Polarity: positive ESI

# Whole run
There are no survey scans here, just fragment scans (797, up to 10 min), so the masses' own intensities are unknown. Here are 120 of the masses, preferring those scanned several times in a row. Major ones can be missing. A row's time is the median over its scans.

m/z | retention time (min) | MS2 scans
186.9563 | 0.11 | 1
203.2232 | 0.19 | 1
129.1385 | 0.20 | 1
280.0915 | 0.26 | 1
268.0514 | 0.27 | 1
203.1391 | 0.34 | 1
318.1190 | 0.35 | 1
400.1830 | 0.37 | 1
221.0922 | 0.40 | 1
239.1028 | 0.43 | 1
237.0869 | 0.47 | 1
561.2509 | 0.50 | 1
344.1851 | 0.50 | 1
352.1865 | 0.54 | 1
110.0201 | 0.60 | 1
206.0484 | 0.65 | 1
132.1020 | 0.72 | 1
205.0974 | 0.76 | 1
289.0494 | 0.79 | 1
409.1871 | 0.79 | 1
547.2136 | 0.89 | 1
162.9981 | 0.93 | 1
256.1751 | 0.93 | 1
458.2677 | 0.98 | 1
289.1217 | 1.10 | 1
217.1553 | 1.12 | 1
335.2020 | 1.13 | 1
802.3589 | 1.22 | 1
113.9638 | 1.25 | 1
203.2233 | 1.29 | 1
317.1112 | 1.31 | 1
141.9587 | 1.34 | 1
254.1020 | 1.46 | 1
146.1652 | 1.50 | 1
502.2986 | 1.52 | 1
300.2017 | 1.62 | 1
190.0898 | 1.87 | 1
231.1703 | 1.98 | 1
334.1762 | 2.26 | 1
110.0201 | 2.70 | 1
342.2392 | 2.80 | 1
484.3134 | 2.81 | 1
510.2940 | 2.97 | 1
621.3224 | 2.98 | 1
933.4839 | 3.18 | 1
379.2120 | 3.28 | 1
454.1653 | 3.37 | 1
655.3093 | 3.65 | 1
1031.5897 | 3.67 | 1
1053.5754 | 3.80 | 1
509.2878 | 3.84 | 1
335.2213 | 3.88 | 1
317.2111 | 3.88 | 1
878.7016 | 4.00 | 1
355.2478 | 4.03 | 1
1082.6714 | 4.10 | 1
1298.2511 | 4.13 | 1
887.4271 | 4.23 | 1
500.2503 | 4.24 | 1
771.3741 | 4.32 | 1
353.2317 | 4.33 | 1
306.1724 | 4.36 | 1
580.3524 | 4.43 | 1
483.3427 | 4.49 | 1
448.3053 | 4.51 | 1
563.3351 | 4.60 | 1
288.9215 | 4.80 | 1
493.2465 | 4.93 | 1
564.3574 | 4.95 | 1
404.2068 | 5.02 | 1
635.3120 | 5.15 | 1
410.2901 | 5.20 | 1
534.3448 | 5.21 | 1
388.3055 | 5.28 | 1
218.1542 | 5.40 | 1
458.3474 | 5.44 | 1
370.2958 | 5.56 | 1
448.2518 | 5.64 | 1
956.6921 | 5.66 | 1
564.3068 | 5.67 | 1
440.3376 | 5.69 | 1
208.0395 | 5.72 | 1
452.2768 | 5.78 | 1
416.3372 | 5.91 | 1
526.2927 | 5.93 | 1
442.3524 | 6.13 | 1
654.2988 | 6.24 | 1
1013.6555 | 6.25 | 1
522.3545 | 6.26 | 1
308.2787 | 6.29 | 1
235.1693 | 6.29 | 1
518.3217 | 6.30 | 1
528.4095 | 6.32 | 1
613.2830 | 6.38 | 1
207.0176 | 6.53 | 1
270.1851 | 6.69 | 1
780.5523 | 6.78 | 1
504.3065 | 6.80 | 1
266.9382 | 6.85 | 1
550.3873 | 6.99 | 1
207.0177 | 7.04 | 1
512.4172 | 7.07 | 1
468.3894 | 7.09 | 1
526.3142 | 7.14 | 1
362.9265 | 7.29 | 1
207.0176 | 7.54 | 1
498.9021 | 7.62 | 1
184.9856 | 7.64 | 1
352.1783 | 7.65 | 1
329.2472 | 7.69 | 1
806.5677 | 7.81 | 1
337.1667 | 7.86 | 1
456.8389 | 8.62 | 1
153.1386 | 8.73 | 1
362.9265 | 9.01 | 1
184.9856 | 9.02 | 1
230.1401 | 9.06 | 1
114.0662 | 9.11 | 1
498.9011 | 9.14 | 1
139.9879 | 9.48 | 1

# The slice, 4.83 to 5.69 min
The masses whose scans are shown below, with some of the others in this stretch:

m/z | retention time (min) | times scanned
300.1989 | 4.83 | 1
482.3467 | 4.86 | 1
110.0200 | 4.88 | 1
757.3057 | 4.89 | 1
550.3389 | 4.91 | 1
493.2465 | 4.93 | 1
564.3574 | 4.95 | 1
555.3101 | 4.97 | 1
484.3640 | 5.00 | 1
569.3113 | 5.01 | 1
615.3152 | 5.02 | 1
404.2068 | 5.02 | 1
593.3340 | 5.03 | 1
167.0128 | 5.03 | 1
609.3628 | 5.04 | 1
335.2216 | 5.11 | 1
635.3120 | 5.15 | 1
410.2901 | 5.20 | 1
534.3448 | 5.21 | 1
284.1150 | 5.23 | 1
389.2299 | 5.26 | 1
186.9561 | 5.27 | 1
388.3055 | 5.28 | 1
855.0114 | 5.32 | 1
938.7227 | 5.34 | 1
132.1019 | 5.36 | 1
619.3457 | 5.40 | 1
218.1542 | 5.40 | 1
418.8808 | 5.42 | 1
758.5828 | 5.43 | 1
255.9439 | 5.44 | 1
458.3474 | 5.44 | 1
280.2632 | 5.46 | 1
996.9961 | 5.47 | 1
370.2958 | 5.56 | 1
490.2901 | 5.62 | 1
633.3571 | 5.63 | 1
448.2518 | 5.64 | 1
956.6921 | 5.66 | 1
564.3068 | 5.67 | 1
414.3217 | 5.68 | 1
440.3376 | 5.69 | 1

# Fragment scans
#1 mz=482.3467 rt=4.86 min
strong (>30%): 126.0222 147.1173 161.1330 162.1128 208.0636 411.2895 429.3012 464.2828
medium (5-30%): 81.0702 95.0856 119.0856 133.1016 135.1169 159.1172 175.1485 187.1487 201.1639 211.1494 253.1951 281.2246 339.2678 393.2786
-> Ion formula probably C27H48NO6+. Estimated probability 0.75. Class: Steroids and steroid derivatives.
Assigned peaks:
  m/z 429.3012 C27H41O4+ loss of 2 H2O + NH3
  m/z 411.2895 C27H39O3+
  m/z 393.2786 C27H37O2+
  m/z 339.2678 C24H35O+
  m/z 253.1951 C19H25+
  m/z 201.1639 C15H21+
  m/z 187.1487 C14H19+
  m/z 175.1485 C13H19+
  m/z 162.1128 C7H16NO3+
  m/z 161.1330 C12H17+
  m/z 159.1172 C12H15+
  m/z 147.1173 C11H15+
  m/z 135.1169 C10H15+
  m/z 133.1016 C10H13+
  m/z 119.0856 C9H11+
  m/z 95.0856 C7H11+
  m/z 81.0702 C6H9+

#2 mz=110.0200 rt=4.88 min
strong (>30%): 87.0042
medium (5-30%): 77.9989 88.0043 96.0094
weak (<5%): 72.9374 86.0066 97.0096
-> Likely inorganic or metal-containing ion. A better scan would help confirm this. Estimated probability 0.90.

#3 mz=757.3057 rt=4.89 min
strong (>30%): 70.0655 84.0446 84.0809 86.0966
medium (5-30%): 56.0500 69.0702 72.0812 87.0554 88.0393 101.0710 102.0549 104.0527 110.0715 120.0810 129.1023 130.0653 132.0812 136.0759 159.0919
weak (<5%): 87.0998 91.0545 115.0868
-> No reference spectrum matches. Formula: undetermined. By mass alone: 159.0919 C10H11N2+, 136.0759 C8H10NO+, 132.0812 C9H10N+, 130.0653 C9H8N+, 129.1023 C6H13N2O+, 120.0810 C8H10N+, 110.0715 C5H8N3+, 102.0549 C4H8NO2+, 101.0710 C4H9N2O+, 88.0393 C3H6NO2+, 87.0554 C3H7N2O+, 86.0966 C5H12N+, 84.0809 C5H10N+, 84.0446 C4H6NO+, 72.0812 C4H10N+, 70.0655 C4H8N+, 69.0702 C5H9+, 56.0500 C3H6N+.

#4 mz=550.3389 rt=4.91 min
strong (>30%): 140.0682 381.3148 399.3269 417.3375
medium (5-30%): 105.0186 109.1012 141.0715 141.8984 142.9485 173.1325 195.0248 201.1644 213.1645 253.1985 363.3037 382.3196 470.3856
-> Ion formula probably C27H52NO8S+. A better scan would help confirm this.

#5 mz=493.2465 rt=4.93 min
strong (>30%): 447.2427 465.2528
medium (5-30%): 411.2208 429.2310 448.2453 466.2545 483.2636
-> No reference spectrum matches. Ranked ion formulas (unconfirmed): C25H38N2O6P+ 0.19; C26H38ClN2O5+ 0.08. Mass differences fit CO to 465.2528, CH2O2 to 447.2427.

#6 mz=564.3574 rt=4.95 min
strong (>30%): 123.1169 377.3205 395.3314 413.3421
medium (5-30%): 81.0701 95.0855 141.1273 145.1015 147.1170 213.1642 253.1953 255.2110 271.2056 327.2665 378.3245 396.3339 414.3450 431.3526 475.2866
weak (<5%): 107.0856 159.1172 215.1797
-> C28H54NO8S+; most likely C28H50O8S as [M+NH4]+. No structure assigned.

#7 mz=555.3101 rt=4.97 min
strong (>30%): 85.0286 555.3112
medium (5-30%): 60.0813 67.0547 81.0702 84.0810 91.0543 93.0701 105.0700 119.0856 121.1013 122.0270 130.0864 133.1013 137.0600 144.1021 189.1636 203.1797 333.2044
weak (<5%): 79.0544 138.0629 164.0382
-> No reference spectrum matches. Ranked ion formulas (unconfirmed): C28H47N2O7S+ 0.34. By mass alone: 144.1021 C7H14NO2+, 133.1013 C10H13+, 130.0864 C6H12NO2+, 121.1013 C9H13+, 119.0856 C9H11+, 105.0700 C8H9+, 93.0701 C7H9+, 91.0543 C7H7+, 85.0286 C4H5O2+, 84.0810 C5H10N+, 81.0702 C6H9+, 67.0547 C5H7+, 60.0813 C3H10N+.

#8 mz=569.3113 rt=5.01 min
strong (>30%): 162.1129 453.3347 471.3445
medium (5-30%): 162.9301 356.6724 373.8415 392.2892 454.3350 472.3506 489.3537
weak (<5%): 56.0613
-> Appears at about the same time as scan 6, and together they fit one molecule, C28H50O8S, as [M+NH4]+ there and [M+Na]+ here. So this ion is probably C28H50NaO8S+.

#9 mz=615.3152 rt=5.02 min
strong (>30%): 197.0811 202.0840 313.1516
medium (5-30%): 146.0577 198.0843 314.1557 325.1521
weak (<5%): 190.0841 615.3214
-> Tentatively Urobilinogen, CCC1=C(C)C(Cc2[nH]c(Cc3[nH]c(CC4NC(=O)C(C)=C4CC)c(C)c3CCC(=O)O)c(CCC(=O)O)c2C)NC1=O (C33H44N4O6, [M+Na]+). Estimated probability 0.68. Class: Tetrapyrroles and derivatives. A better scan would help confirm this.
Assigned peaks:
  m/z 615.3214 precursor
  m/z 202.0840 C10H13NNaO2+
  m/z 197.0811 C10H13O4+
  m/z 146.0577 C7H9NNaO+
Chance of each structure for C33H44N4O6 [M+Na]+:
  68% Urobilinogen, CCC1=C(C)C(Cc2[nH]c(Cc3[nH]c(CC4NC(=O)C(C)=C4CC)c(C)c3CCC(=O)O)c(CCC(=O)O)c2C)NC1=O
  7% CCC1=C(C)C(Cc2[nH]c(Cc3[nH]c(CC4NC(=O)C(CC)=C4C)c(C)c3CCC(=O)O)c(CCC(=O)O)c2C)NC1=O
  25% not listed

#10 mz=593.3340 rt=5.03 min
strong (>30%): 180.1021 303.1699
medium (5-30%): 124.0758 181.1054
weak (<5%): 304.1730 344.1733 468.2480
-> Elutes with scan 9, and together they fit one molecule, C33H44N4O6, as [M+Na]+ there and [M+H]+ here. Tentatively Urobilinogen, CCC1=C(C)C(Cc2[nH]c(Cc3[nH]c(CC4NC(=O)C(C)=C4CC)c(C)c3CCC(=O)O)c(CCC(=O)O)c2C)NC1=O (C33H44N4O6, [M+H]+). Estimated probability 0.65. Class: Tetrapyrroles and derivatives.
Assigned peaks:
  m/z 303.1699 C17H23N2O3+
  m/z 180.1021 C10H14NO2+
  m/z 124.0758 C7H10NO+
Chance of each structure for C33H44N4O6 [M+H]+:
  65% Urobilinogen, CCC1=C(C)C(Cc2[nH]c(Cc3[nH]c(CC4NC(=O)C(C)=C4CC)c(C)c3CCC(=O)O)c(CCC(=O)O)c2C)NC1=O
  6% CCC1=C(C)C(Cc2[nH]c(Cc3[nH]c(CC4NC(=O)C(CC)=C4C)c(C)c3CCC(=O)O)c(CCC(=O)O)c2C)NC1=O
  29% not listed

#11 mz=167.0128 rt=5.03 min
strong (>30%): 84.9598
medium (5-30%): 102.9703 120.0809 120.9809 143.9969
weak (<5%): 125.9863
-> Probably not a sample metabolite as such: calcium adduct ion, CaC5H7N2O2+. Estimated probability 0.86.

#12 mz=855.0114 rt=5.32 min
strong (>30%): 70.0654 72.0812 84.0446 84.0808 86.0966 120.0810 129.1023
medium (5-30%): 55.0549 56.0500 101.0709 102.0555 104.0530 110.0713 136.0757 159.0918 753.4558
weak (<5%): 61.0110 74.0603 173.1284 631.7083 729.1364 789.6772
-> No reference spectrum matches. Formula: undetermined. By mass alone: 159.0918 C10H11N2+, 136.0757 C8H10NO+, 129.1023 C6H13N2O+, 120.0810 C8H10N+, 110.0713 C5H8N3+, 102.0555 C4H8NO2+, 101.0709 C4H9N2O+, 86.0966 C5H12N+, 84.0808 C5H10N+, 84.0446 C4H6NO+, 72.0812 C4H10N+, 70.0654 C4H8N+, 56.0500 C3H6N+, 55.0549 C4H7+.

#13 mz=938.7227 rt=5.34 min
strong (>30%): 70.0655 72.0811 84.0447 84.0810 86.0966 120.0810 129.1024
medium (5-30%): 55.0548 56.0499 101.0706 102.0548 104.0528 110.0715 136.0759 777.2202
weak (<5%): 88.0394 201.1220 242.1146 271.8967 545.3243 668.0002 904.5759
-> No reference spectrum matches. Formula: undetermined. By mass alone: 136.0759 C8H10NO+, 129.1024 C6H13N2O+, 120.0810 C8H10N+, 110.0715 C5H8N3+, 102.0548 C4H8NO2+, 101.0706 C4H9N2O+, 86.0966 C5H12N+, 84.0810 C5H10N+, 84.0447 C4H6NO+, 72.0811 C4H10N+, 70.0655 C4H8N+, 56.0499 C3H6N+, 55.0548 C4H7+.

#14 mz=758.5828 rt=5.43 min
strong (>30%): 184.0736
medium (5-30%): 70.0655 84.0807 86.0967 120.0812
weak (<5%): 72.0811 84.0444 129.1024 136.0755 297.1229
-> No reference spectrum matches. Formula: undetermined. By mass alone: 120.0812 C8H10N+, 86.0967 C5H12N+, 84.0807 C5H10N+, 70.0655 C4H8N+.

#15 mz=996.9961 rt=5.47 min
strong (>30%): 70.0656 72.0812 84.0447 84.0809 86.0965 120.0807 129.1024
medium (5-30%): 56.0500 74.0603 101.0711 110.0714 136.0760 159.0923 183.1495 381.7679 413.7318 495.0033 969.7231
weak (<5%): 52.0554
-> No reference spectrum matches. Formula: undetermined. By mass alone: 159.0923 C10H11N2+, 136.0760 C8H10NO+, 129.1024 C6H13N2O+, 120.0807 C8H10N+, 110.0714 C5H8N3+, 101.0711 C4H9N2O+, 86.0965 C5H12N+, 84.0809 C5H10N+, 84.0447 C4H6NO+, 74.0603 C3H8NO+, 72.0812 C4H10N+, 70.0656 C4H8N+, 56.0500 C3H6N+.

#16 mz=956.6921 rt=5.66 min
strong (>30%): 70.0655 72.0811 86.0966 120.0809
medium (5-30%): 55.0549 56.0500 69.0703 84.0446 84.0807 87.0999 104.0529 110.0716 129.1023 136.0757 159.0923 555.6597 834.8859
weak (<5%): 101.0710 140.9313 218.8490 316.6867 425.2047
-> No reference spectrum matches. Formula: undetermined. By mass alone: 159.0923 C10H11N2+, 136.0757 C8H10NO+, 129.1023 C6H13N2O+, 120.0809 C8H10N+, 110.0716 C5H8N3+, 86.0966 C5H12N+, 84.0807 C5H10N+, 84.0446 C4H6NO+, 72.0811 C4H10N+, 70.0655 C4H8N+, 69.0703 C5H9+, 56.0500 C3H6N+, 55.0549 C4H7+.

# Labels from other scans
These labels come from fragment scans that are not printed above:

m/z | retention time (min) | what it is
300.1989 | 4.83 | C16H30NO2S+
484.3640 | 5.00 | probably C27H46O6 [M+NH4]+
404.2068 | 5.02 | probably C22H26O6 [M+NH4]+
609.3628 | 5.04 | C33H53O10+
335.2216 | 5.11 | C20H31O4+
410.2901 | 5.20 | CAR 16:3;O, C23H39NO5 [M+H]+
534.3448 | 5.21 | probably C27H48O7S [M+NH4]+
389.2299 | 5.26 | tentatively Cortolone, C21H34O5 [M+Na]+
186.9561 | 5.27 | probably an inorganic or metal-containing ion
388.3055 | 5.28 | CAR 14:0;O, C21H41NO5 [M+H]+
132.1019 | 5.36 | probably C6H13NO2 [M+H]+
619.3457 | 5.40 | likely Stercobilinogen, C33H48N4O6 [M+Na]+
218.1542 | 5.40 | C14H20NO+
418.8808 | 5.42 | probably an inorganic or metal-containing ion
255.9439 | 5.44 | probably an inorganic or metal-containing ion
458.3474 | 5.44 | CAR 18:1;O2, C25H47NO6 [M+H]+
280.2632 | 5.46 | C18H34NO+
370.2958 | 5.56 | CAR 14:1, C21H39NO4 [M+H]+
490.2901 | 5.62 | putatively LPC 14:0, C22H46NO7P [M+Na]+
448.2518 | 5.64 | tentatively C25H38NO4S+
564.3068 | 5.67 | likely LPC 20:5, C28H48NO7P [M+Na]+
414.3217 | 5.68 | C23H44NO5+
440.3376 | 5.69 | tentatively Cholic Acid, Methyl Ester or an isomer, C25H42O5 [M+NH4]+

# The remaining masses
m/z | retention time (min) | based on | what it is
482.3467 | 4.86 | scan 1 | tentatively C27H48NO6+
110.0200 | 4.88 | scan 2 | probably an inorganic or metal-containing ion
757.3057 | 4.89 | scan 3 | unknown
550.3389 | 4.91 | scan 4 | tentatively C27H52NO8S+
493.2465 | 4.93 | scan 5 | unknown
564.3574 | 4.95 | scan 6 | probably C28H50O8S [M+NH4]+
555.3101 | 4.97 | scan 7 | unknown
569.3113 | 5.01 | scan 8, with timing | probably [M+Na]+ of the molecule that gives 564.3574 (C28H50O8S)
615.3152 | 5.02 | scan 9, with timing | probably [M+Na]+ of the molecule that gives 593.3340 (tentatively Urobilinogen)
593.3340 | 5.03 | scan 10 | tentatively Urobilinogen, C33H44N4O6 [M+H]+
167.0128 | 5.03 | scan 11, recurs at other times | probably a calcium adduct ion (perhaps background, or a peak's tail)
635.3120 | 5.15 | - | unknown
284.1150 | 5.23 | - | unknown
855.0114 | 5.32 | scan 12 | unknown
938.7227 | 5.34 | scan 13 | unknown
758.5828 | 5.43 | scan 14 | unknown
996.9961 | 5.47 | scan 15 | unknown
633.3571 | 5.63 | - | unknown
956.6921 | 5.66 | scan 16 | unknown

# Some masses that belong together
- At 4.95 min, 2 masses probably come from one molecule, C28H50O8S: 564.3574 [M+NH4]+ and 569.3113 [M+Na]+.
- At 5.03 min, 2 masses probably come from one molecule, tentatively Urobilinogen (C33H44N4O6): 593.3340 [M+H]+ and 615.3152 [M+Na]+.